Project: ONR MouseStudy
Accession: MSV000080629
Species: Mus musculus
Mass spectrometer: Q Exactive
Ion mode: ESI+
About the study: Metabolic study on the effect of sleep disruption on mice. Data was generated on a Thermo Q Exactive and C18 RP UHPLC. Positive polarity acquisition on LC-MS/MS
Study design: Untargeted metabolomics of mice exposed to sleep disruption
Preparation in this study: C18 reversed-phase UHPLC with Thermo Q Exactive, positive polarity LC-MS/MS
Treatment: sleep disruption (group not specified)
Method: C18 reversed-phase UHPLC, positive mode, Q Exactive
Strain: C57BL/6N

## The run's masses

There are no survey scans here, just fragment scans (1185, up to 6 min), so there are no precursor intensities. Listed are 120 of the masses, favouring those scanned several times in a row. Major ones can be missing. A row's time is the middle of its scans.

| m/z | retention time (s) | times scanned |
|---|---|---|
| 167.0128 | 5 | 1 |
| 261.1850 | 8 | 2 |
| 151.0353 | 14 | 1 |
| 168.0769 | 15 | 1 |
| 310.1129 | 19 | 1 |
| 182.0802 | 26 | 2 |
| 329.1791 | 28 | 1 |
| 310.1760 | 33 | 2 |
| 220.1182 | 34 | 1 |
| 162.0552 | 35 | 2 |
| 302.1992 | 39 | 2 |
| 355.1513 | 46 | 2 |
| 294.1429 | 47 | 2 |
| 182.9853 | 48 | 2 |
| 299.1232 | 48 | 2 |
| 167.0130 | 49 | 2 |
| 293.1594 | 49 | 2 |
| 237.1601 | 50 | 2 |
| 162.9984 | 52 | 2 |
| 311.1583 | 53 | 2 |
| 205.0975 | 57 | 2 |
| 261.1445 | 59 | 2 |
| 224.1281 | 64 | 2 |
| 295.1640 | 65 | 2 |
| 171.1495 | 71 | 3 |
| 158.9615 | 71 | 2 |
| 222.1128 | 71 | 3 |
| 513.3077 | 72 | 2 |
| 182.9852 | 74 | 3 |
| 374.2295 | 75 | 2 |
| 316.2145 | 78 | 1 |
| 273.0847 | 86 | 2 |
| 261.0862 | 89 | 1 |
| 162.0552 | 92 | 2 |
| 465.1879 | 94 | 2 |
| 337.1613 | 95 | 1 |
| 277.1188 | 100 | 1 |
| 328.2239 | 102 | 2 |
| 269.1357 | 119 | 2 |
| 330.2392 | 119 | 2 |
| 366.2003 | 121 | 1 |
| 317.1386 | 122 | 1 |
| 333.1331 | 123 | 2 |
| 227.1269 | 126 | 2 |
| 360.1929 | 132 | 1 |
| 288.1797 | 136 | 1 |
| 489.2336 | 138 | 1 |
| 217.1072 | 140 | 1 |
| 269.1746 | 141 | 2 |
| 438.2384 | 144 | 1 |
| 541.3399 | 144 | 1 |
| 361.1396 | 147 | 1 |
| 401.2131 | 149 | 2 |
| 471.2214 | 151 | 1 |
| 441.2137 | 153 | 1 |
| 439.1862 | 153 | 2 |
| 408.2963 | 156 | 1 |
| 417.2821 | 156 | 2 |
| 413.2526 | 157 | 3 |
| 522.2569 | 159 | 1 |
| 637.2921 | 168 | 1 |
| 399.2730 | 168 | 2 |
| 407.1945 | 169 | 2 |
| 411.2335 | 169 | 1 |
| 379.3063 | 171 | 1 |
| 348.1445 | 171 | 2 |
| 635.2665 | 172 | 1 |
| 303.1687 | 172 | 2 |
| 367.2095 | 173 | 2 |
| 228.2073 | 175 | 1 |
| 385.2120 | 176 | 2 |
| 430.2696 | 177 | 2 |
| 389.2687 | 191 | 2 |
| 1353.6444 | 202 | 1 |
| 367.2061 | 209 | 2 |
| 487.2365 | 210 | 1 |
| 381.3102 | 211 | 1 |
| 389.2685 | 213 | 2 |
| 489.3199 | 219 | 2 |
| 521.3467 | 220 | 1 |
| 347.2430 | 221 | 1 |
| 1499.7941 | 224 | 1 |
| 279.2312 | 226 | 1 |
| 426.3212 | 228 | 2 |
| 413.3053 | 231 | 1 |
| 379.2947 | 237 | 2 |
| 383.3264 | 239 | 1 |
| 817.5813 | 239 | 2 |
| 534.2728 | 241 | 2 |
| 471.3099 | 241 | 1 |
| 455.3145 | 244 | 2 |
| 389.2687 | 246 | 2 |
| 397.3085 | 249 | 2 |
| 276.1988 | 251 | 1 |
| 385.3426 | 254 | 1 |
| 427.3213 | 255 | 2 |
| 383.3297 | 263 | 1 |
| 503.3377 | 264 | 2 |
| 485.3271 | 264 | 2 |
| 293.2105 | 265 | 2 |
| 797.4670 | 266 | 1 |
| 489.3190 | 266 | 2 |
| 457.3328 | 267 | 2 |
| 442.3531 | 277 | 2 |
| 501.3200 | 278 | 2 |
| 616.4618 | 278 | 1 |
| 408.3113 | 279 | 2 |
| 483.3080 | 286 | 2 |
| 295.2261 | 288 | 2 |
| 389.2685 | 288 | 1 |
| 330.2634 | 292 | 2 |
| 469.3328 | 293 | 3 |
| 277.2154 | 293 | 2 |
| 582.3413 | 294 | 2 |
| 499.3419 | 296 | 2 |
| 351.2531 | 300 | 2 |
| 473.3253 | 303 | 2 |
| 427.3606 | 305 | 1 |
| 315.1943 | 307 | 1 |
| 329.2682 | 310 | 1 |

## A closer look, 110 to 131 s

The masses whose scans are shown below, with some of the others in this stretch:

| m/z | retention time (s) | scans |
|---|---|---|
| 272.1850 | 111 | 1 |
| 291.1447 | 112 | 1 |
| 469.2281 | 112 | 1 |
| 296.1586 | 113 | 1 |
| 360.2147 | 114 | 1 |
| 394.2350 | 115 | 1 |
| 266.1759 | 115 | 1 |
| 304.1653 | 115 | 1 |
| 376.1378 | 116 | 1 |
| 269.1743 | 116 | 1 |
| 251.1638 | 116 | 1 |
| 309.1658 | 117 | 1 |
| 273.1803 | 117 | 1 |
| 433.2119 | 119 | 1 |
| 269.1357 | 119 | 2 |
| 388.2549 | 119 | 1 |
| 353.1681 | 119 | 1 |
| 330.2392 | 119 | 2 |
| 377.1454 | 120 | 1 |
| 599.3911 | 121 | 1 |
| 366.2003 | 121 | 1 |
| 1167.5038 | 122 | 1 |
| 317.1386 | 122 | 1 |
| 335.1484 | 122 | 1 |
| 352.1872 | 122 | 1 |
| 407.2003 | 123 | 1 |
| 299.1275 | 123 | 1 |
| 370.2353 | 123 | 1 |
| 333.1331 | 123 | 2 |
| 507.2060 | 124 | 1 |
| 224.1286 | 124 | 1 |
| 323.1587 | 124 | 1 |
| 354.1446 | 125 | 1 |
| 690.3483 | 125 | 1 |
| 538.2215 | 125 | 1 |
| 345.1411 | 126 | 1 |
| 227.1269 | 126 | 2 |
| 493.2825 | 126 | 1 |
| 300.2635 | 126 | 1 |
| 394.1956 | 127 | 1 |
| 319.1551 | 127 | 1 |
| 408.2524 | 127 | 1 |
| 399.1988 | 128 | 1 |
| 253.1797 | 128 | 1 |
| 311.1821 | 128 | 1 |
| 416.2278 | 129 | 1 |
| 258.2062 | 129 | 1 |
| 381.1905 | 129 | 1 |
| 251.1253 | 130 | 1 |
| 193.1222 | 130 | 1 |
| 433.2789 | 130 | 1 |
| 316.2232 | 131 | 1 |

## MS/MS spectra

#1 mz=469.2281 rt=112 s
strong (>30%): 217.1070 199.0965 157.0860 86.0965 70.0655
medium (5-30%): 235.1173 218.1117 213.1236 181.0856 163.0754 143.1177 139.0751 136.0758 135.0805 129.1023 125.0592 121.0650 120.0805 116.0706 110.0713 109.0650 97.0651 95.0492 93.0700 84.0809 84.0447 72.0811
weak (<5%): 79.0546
Tentative composition C19H34N4NaO8+. Another ion of the same compound would help confirm this.
Assigned peaks:
70.0655 = C4H8N+
72.0811 = C4H10N+
79.0546 = C6H7+
84.0447 = C4H6NO+
84.0809 = C5H10N+
86.0965 = C5H12N+
93.0700 = C7H9+
95.0492 = C6H7O+
97.0651 = C6H9O+
109.0650 = C7H9O+
110.0713 = C5H8N3+
116.0706 = C5H10NO2+
120.0805 = C8H10N+
121.0650 = C8H9O+
125.0592 = C7H9O2+
129.1023 = C6H13N2O+
135.0805 = C9H11O+
136.0758 = C8H10NO+
139.0751 = C8H11O2+
143.1177 = C7H15N2O+
157.0860 = C8H13O3+
163.0754 = C10H11O2+
181.0856 = C10H13O3+

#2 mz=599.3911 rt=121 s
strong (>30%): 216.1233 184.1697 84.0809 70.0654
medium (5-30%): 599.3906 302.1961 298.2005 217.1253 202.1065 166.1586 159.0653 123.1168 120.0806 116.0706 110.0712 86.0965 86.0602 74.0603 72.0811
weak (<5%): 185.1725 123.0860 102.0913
Small ions: 166.1586 C11H20N+, 123.1168 C9H15+, 120.0806 C8H10N+, 116.0706 C5H10NO2+, 86.0965 C5H12N+, 86.0602 C4H8NO+, 84.0809 C5H10N+, 74.0603 C3H8NO+, 72.0811 C4H10N+, 70.0654 C4H8N+. Often a marker: 86.0965 (leucine or isoleucine immonium), 84.0809 (lysine or pipecolate immonium), 70.0654 (proline immonium); isomers are possible. Tentative formulas, best first: C31H55N2O9+ 0.21. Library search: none.

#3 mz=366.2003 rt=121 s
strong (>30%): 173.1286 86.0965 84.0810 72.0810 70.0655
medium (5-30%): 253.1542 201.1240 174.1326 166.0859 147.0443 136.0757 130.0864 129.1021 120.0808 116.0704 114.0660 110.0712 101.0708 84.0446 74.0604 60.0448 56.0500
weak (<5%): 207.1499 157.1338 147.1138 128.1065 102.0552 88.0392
[M+H]+ of C18H27N3O5; a weak lead is Ser-Ile-Phe, CCC(C)C(NC(=O)C(N)CO)C(=O)NC(Cc1ccccc1)C(=O)O or something close to it. Likely class: Polypeptides.
Assigned peaks:
56.0500 = C3H6N+
60.0448 = C2H6NO+
70.0655 = C4H8N+
72.0810 = C4H10N+
74.0604 = C3H8NO+
84.0446 = C4H6NO+
84.0810 = C5H10N+
86.0965 = C5H12N+
88.0392 = C3H6NO2+
101.0708 = C4H9N2O+
102.0552 = C4H8NO2+
110.0712 = C5H8N3+
114.0660 = C4H8N3O+
116.0704 = C5H10NO2+
120.0808 = C8H10N+
128.1065 = C7H14NO+
129.1021 = C6H13N2O+
130.0864 = C6H12NO2+
136.0757 = C8H10NO+
147.0443 = C9H7O2+
147.1138 = C6H15N2O2+
157.1338 = C8H17N2O+
166.0859 = C9H12NO2+
173.1286 = C8H17N2O2+
201.1240 = C9H17N2O3+
207.1499 = C12H19N2O+
253.1542 = C13H21N2O3+

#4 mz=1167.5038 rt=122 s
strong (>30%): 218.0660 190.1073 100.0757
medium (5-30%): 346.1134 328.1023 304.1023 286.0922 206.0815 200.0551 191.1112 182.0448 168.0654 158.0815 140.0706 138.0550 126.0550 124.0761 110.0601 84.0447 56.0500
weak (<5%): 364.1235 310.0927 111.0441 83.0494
Small ions: 124.0761 C7H10NO+, 84.0447 C4H6NO+, 56.0500 C3H6N+. Formula: undetermined. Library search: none.

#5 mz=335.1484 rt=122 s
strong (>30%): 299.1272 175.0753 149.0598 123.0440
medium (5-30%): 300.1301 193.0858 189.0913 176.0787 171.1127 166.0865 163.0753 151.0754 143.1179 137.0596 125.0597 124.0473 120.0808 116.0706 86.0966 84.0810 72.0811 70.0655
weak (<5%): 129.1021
Precursor loses 2 H2O to 299.1272. Small ions: 120.0808 C8H10N+, 116.0706 C5H10NO2+, 86.0966 C5H12N+, 84.0810 C5H10N+, 72.0811 C4H10N+, 70.0655 C4H8N+. Often a marker: 120.0808 (phenylalanine immonium); isomers are possible. Formula: undetermined. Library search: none.

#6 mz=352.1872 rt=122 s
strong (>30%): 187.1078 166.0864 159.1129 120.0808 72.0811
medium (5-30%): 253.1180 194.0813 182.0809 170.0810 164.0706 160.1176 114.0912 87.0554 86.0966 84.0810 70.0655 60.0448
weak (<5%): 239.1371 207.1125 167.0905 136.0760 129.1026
[M+H]+ of C17H25N3O5; a weak lead is Val-Ser-Phe, CC(C)C(N)C(=O)NC(CO)C(=O)NC(Cc1ccccc1)C(=O)O or something close to it. Likely class: Polypeptides.
Assigned peaks:
60.0448 = C2H6NO+
70.0655 = C4H8N+
72.0811 = C4H10N+
84.0810 = C5H10N+
86.0966 = C5H12N+
87.0554 = C3H7N2O+
114.0912 = C6H12NO+
120.0808 = C8H10N+
129.1026 = C6H13N2O+
136.0760 = C8H10NO+
159.1129 = C7H15N2O2+
164.0706 = C9H10NO2+
166.0864 = C9H12NO2+
170.0810 = C8H12NO3+
182.0809 = C9H12NO3+
187.1078 = C8H15N2O3+
194.0813 = C10H12NO3+
207.1125 = C11H15N2O2+
253.1180 = C12H17N2O4+ loss of C5H9NO

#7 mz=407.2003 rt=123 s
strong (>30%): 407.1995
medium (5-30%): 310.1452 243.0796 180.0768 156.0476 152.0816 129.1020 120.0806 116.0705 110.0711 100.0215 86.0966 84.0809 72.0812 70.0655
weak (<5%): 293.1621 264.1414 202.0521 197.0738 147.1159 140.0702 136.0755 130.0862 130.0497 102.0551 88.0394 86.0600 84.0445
Small ions: 130.0497 C5H8NO3+, 120.0806 C8H10N+, 116.0705 C5H10NO2+, 102.0551 C4H8NO2+, 88.0394 C3H6NO2+, 86.0966 C5H12N+, 86.0600 C4H8NO+, 84.0809 C5H10N+, 84.0445 C4H6NO+, 72.0812 C4H10N+, 70.0655 C4H8N+. Often a marker: 120.0806 (phenylalanine immonium), 86.0966 (leucine or isoleucine immonium), 84.0809 (lysine or pipecolate immonium); isomers are possible. Formula: undetermined. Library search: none.

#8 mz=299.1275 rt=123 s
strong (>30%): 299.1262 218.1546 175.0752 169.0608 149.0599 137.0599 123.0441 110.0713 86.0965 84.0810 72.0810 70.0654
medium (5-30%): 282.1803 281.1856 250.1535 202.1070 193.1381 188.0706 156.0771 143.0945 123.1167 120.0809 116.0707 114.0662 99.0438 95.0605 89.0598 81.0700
Small ions: 120.0809 C8H10N+, 116.0707 C5H10NO2+, 95.0605 C5H7N2+, 89.0598 C4H9O2+, 86.0965 C5H12N+, 84.0810 C5H10N+, 81.0700 C6H9+, 72.0810 C4H10N+, 70.0654 C4H8N+. Often a marker: 120.0809 (phenylalanine immonium), 89.0598 (polyethylene glycol unit), 86.0965 (leucine or isoleucine immonium); isomers are possible. Formula: undetermined. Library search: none.

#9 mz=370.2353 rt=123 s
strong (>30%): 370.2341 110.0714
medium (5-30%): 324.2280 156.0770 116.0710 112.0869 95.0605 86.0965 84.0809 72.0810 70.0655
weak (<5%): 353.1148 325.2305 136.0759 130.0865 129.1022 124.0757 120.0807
Tentative composition C18H32N3O5+. A better scan would help confirm this.
Assigned peaks:
70.0655 = C4H8N+
72.0810 = C4H10N+
84.0809 = C5H10N+
86.0965 = C5H12N+
95.0605 = C5H7N2+
110.0714 = C5H8N3+
112.0869 = C5H10N3+
116.0710 = C5H10NO2+
120.0807 = C8H10N+
124.0757 = C7H10NO+
129.1022 = C6H13N2O+
130.0865 = C6H12NO2+
136.0759 = C8H10NO+
156.0770 = C6H10N3O2+
324.2280 = C17H30N3O3+ loss of CH2O2
370.2341 = precursor

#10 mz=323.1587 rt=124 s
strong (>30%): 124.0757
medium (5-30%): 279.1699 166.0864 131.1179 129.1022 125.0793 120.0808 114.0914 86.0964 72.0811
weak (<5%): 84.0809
Tentative composition C16H23N2O5+.
Assigned peaks:
72.0811 = C4H10N+
84.0809 = C5H10N+
86.0964 = C5H12N+
114.0914 = C6H12NO+
120.0808 = C8H10N+
124.0757 = C7H10NO+
129.1022 = C6H13N2O+
131.1179 = C6H15N2O+
166.0864 = C9H12NO2+
279.1699 = C15H23N2O3+ loss of CO2

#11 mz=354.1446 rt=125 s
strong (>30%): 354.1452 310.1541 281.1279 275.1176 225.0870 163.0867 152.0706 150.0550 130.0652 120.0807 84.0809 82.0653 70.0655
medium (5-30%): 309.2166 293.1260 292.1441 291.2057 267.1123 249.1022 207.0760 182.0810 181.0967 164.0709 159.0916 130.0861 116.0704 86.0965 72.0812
Tentatively Cc1ncc(CO)c(C2NC(C(=O)O)Cc3c2[nH]c2ccccc32)c1O (C19H19N3O4, [M+H]+).
Possible structures for C19H19N3O4 [M+H]+ (probability):
Cc1ncc(CO)c(C2NC(C(=O)O)Cc3c2[nH]c2ccccc32)c1O, p=53%
none of these, p=47%
Assigned peaks:
70.0655 = C4H8N+
72.0812 = C4H10N+
82.0653 = C5H8N+
84.0809 = C5H10N+
86.0965 = C5H12N+
116.0704 = C5H10NO2+
120.0807 = C8H10N+
130.0652 = C9H8N+
130.0861 = C6H12NO2+
150.0550 = C8H8NO2+
152.0706 = C8H10NO2+
159.0916 = C10H11N2+
163.0867 = C9H11N2O+
164.0709 = C9H10NO2+
181.0967 = C9H13N2O2+
182.0810 = C9H12NO3+
207.0760 = C10H11N2O3+
225.0870 = C10H13N2O4+
249.1022 = C16H13N2O+
267.1123 = C16H15N2O2+ loss of C3H5NO2
275.1176 = C18H15N2O+ loss of CH5NO3
281.1279 = C17H17N2O2+ loss of C2H3NO2
292.1441 = C18H18N3O+ loss of CH2O3
310.1541 = C18H20N3O2+ loss of CO2
354.1452 = precursor

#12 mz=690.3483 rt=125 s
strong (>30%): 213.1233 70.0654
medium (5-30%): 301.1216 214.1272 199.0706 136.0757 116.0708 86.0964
Small ions: 116.0708 C5H10NO2+, 86.0964 C5H12N+, 70.0654 C4H8N+. Often a marker: 70.0654 (proline immonium); isomers are possible. Formula: undetermined. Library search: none.

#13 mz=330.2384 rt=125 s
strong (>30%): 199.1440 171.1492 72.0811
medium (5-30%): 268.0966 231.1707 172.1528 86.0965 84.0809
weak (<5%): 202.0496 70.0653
C16H32N3O4+; most likely C16H31N3O4 as [M+H]+. No structure assigned.
Possible structures for C16H31N3O4 [M+H]+ (probability):
Val-Val-Leu, CC(C)CC(NC(=O)C(NC(=O)C(N)C(C)C)C(C)C)C(=O)O, p=29%
Val-Val-Ile, CCC(C)C(NC(=O)C(NC(=O)C(N)C(C)C)C(C)C)C(=O)O, p=18%
none of these, p=53%
Assigned peaks:
70.0653 = C4H8N+
72.0811 = C4H10N+
84.0809 = C5H10N+
86.0965 = C5H12N+
171.1492 = C9H19N2O+
199.1440 = C10H19N2O2+
231.1707 = C11H23N2O3+ loss of C5H9NO

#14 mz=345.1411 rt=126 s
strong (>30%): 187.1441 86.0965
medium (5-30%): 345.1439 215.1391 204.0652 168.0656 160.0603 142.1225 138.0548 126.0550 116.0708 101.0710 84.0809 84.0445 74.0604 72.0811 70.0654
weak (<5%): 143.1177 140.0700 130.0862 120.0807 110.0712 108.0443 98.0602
Tentative composition C16H22N2NaO5+. Another ion of the same compound would help confirm this.
Assigned peaks:
70.0654 = C4H8N+
72.0811 = C4H10N+
74.0604 = C3H8NO+
84.0445 = C4H6NO+
84.0809 = C5H10N+
86.0965 = C5H12N+
98.0602 = C5H8NO+
101.0710 = C4H9N2O+
108.0443 = C6H6NO+
116.0708 = C5H10NO2+
120.0807 = C8H10N+
126.0550 = C6H8NO2+
130.0862 = C6H12NO2+
138.0548 = C7H8NO2+
140.0700 = C7H10NO2+
142.1225 = C8H16NO+
143.1177 = C7H15N2O+
160.0603 = C6H10NO4+
168.0656 = C8H10NO3+
187.1441 = C9H19N2O2+
204.0652 = C11H10NO3+
215.1391 = C10H19N2O3+
345.1439 = precursor

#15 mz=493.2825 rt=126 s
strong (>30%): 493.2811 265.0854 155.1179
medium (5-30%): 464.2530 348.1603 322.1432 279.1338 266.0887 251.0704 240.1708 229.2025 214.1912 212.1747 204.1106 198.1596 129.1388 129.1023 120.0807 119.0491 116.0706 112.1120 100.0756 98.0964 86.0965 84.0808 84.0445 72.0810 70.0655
C28H37N4O4+; most likely C28H36N4O4 as [M+H]+. No structure assigned.
Possible structures for C28H36N4O4 [M+H]+ (probability):
O=C1C2c3cc(ccc3OC2c2ccc(O)cc2)C2CC(O)=NCCCN1CCCCNCCCN2, p=24%
O=C1CC2NCCCNCCCCN(CCCN1)C(=O)C=Cc1ccc(O)c(c1)Oc1ccc2cc1, p=20%
O=C1CC2NCCCNCCCCN(CCCN1)C(=O)C1c3c(cccc32)OC1c1ccc(O)cc1, p=6%
O=C1CC2NCCCCNCCCN(CCCN1)C(=O)C1c3cc2ccc3OC1c1ccc(O)cc1, p=3%
none of these, p=47%
Assigned peaks:
70.0655 = C4H8N+
72.0810 = C4H10N+
84.0445 = C4H6NO+
84.0808 = C5H10N+
86.0965 = C5H12N+
98.0964 = C6H12N+
100.0756 = C5H10NO+
112.1120 = C7H14N+
116.0706 = C5H10NO2+
119.0491 = C8H7O+
120.0807 = C8H10N+
129.1023 = C6H13N2O+
129.1388 = C7H17N2+
155.1179 = C8H15N2O+
198.1596 = C10H20N3O+
212.1747 = C11H22N3O+
214.1912 = C11H24N3O+
229.2025 = C11H25N4O+
240.1708 = C12H22N3O2+
251.0704 = C16H11O3+
265.0854 = C17H13O3+
279.1338 = C14H19N2O4+
322.1432 = C20H20NO3+
348.1603 = C22H22NO3+
464.2530 = C27H34N3O4+ loss of CH3N
493.2811 = precursor

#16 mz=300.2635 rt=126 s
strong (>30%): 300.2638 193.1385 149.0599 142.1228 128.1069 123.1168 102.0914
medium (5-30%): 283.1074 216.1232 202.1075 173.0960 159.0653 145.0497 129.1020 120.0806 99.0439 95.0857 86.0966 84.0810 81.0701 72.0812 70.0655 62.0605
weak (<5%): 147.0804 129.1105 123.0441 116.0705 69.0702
Small ions: 123.1168 C9H15+, 95.0857 C7H11+, 86.0966 C5H12N+, 84.0810 C5H10N+, 81.0701 C6H9+, 72.0812 C4H10N+, 70.0655 C4H8N+, 62.0605 C2H8NO+. Often a marker: 86.0966 (leucine or isoleucine immonium), 84.0810 (lysine or pipecolate immonium), 70.0655 (proline immonium); isomers are possible. Tentative formulas, best first: C16H34N3O2+ 0.10. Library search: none.

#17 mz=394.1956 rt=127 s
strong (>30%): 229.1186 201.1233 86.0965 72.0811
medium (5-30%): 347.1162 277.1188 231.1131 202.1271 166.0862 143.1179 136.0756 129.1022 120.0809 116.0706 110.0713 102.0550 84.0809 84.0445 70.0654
[M+H]+ of C19H27N3O6; a weak lead is Val-Glu-Phe, CC(C)C(N)C(=O)NC(CCC(=O)O)C(=O)NC(Cc1ccccc1)C(=O)O or something close to it. Likely class: Carboxylic acids and derivatives.
Assigned peaks:
70.0654 = C4H8N+
72.0811 = C4H10N+
84.0445 = C4H6NO+
84.0809 = C5H10N+
86.0965 = C5H12N+
102.0550 = C4H8NO2+
110.0713 = C5H8N3+
116.0706 = C5H10NO2+
120.0809 = C8H10N+
129.1022 = C6H13N2O+
136.0756 = C8H10NO+
143.1179 = C7H15N2O+
166.0862 = C9H12NO2+
201.1233 = C9H17N2O3+
229.1186 = C10H17N2O4+
231.1131 = C13H15N2O2+
277.1188 = C14H17N2O4+

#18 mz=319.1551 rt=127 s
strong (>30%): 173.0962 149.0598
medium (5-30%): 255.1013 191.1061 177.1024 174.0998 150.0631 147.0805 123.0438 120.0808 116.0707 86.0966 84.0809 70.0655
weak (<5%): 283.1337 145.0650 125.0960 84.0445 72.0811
Precursor loses C6H10O4 to 173.0962. Small ions: 120.0808 C8H10N+, 116.0707 C5H10NO2+, 86.0966 C5H12N+, 84.0809 C5H10N+, 70.0655 C4H8N+. Formula: undetermined. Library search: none.

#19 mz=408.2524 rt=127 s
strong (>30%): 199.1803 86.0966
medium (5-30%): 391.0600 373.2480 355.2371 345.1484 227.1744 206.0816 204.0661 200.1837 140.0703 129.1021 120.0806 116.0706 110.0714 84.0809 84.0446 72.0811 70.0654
[M+H]+ of C21H33N3O5; a weak lead is Leu-Ile-Tyr, CCC(C)C(NC(=O)C(N)CC(C)C)C(=O)NC(Cc1ccc(O)cc1)C(=O)O or something close to it.
Possible structures for C21H33N3O5 [M+H]+ (probability):
Leu-Ile-Tyr, CCC(C)C(NC(=O)C(N)CC(C)C)C(=O)NC(Cc1ccc(O)cc1)C(=O)O, p=5%
Leu-Leu-Tyr, CC(C)CC(N)C(=O)NC(CC(C)C)C(=O)NC(Cc1ccc(O)cc1)C(=O)O, p=5%
Ile-Ile-Tyr, CCC(C)C(N)C(=O)NC(C(=O)NC(Cc1ccc(O)cc1)C(=O)O)C(C)CC, p=3%
Ile-Leu-Tyr, CCC(C)C(N)C(=O)NC(CC(C)C)C(=O)NC(Cc1ccc(O)cc1)C(=O)O, p=3%
none of these, p=84%
Assigned peaks:
70.0654 = C4H8N+
72.0811 = C4H10N+
84.0446 = C4H6NO+
84.0809 = C5H10N+
86.0966 = C5H12N+
110.0714 = C5H8N3+
116.0706 = C5H10NO2+
120.0806 = C8H10N+
129.1021 = C6H13N2O+
140.0703 = C7H10NO2+
199.1803 = C11H23N2O+
204.0661 = C11H10NO3+
206.0816 = C11H12NO3+
227.1744 = C12H23N2O2+

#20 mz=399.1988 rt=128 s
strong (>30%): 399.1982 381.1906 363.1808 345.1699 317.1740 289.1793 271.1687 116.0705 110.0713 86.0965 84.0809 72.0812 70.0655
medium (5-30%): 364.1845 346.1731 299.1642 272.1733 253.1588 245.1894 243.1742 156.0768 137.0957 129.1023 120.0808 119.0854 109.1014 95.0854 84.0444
Small ions: 120.0808 C8H10N+, 119.0854 C9H11+, 116.0705 C5H10NO2+, 109.1014 C8H13+, 95.0854 C7H11+, 86.0965 C5H12N+, 84.0809 C5H10N+, 84.0444 C4H6NO+, 72.0812 C4H10N+, 70.0655 C4H8N+. Often a marker: 120.0808 (phenylalanine immonium), 86.0965 (leucine or isoleucine immonium), 84.0809 (lysine or pipecolate immonium); isomers are possible. Formula: undetermined. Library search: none.

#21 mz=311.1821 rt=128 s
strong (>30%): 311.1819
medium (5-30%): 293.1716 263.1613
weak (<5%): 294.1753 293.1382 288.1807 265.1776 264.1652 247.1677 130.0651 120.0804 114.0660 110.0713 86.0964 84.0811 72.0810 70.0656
Precursor loses H2O to 293.1716. Small ions: 120.0804 C8H10N+, 86.0964 C5H12N+, 84.0811 C5H10N+, 72.0810 C4H10N+, 70.0656 C4H8N+. Tentative formulas, best first: C12H27N2O7+ 0.14. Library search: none.

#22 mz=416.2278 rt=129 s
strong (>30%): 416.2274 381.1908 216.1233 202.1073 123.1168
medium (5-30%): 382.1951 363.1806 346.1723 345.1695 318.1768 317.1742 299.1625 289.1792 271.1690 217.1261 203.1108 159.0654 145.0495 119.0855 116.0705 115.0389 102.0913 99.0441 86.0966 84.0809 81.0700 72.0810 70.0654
Tentative composition C20H34NO8+.
Assigned peaks:
81.0700 = C6H9+
99.0441 = C5H7O2+
115.0389 = C5H7O3+
119.0855 = C9H11+
123.1168 = C9H15+
145.0495 = C6H9O4+
159.0654 = C7H11O4+
202.1073 = C9H16NO4+
216.1233 = C10H18NO4+
271.1690 = C18H23O2+
289.1792 = C18H25O3+
299.1625 = C19H23O3+
317.1742 = C19H25O4+
345.1695 = C20H25O5+
363.1806 = C20H27O6+ loss of 2 H2O + NH3
381.1908 = C20H29O7+ loss of H2O + NH3
416.2274 = precursor

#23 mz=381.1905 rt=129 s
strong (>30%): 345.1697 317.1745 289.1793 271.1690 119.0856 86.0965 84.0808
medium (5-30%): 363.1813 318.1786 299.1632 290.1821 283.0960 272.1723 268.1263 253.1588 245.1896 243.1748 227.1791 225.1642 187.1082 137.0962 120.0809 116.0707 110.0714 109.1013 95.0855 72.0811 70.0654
Precursor loses H2O to 363.1813, 2 H2O to 345.1697, CH2O2 + H2O to 317.1745. Small ions: 120.0809 C8H10N+, 119.0856 C9H11+, 116.0707 C5H10NO2+, 109.1013 C8H13+, 95.0855 C7H11+, 86.0965 C5H12N+, 84.0808 C5H10N+, 72.0811 C4H10N+, 70.0654 C4H8N+. Often a marker: 120.0809 (phenylalanine immonium), 86.0965 (leucine or isoleucine immonium), 84.0808 (lysine or pipecolate immonium); isomers are possible. Formula: undetermined. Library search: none.

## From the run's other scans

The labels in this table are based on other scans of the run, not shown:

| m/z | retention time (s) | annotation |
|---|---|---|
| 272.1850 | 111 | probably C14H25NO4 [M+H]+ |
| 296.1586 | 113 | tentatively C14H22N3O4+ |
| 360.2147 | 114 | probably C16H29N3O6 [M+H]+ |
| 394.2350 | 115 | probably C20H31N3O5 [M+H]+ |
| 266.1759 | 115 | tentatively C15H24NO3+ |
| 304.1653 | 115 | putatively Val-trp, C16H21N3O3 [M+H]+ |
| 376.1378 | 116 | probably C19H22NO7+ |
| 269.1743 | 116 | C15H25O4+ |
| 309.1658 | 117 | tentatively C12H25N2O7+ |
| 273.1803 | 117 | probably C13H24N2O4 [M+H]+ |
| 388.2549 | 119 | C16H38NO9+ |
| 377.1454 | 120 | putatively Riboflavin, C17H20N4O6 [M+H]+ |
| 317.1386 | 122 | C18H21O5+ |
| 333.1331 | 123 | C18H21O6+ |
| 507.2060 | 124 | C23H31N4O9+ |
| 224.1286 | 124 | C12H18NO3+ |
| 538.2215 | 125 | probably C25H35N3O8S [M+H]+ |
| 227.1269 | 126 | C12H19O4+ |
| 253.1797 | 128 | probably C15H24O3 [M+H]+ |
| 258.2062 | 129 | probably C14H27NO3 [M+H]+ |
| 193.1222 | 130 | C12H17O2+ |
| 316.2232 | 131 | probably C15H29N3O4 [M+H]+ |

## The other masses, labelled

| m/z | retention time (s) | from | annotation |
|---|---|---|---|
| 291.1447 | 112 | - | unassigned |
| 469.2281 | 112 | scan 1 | tentatively C19H34N4NaO8+ |
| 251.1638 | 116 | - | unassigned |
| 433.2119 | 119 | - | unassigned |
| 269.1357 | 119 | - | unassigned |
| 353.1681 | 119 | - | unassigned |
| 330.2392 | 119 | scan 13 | probably C16H31N3O4 [M+H]+ |
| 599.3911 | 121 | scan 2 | unassigned |
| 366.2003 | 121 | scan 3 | tentatively Ser-Ile-Phe or an isomer, C18H27N3O5 [M+H]+ |
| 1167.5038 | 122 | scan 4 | unassigned |
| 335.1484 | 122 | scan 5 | unassigned |
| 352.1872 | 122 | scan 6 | tentatively Val-Ser-Phe or an isomer, C17H25N3O5 [M+H]+ |
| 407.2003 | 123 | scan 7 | unassigned |
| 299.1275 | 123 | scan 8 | unassigned |
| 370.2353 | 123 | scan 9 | tentatively C18H32N3O5+ |
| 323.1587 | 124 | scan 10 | tentatively C16H23N2O5+ |
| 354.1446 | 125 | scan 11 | tentatively Cc1ncc(CO)c(C2NC(C(=O)O)Cc3c2[nH]c2ccccc32)c1O, C19H19N3O4 [M+H]+ |
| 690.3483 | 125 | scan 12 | unassigned |
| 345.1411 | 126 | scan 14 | tentatively C16H22N2NaO5+ |
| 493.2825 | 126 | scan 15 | probably C28H36N4O4 [M+H]+ |
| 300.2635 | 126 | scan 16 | unassigned |
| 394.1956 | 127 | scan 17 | tentatively Val-Glu-Phe or an isomer, C19H27N3O6 [M+H]+ |
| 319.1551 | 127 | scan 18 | unassigned |
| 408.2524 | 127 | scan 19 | tentatively Leu-Ile-Tyr or an isomer, C21H33N3O5 [M+H]+ |
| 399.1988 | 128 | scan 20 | unassigned |
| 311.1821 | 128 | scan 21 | unassigned |
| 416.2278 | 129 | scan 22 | tentatively C20H34NO8+ |
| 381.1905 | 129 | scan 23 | unassigned |
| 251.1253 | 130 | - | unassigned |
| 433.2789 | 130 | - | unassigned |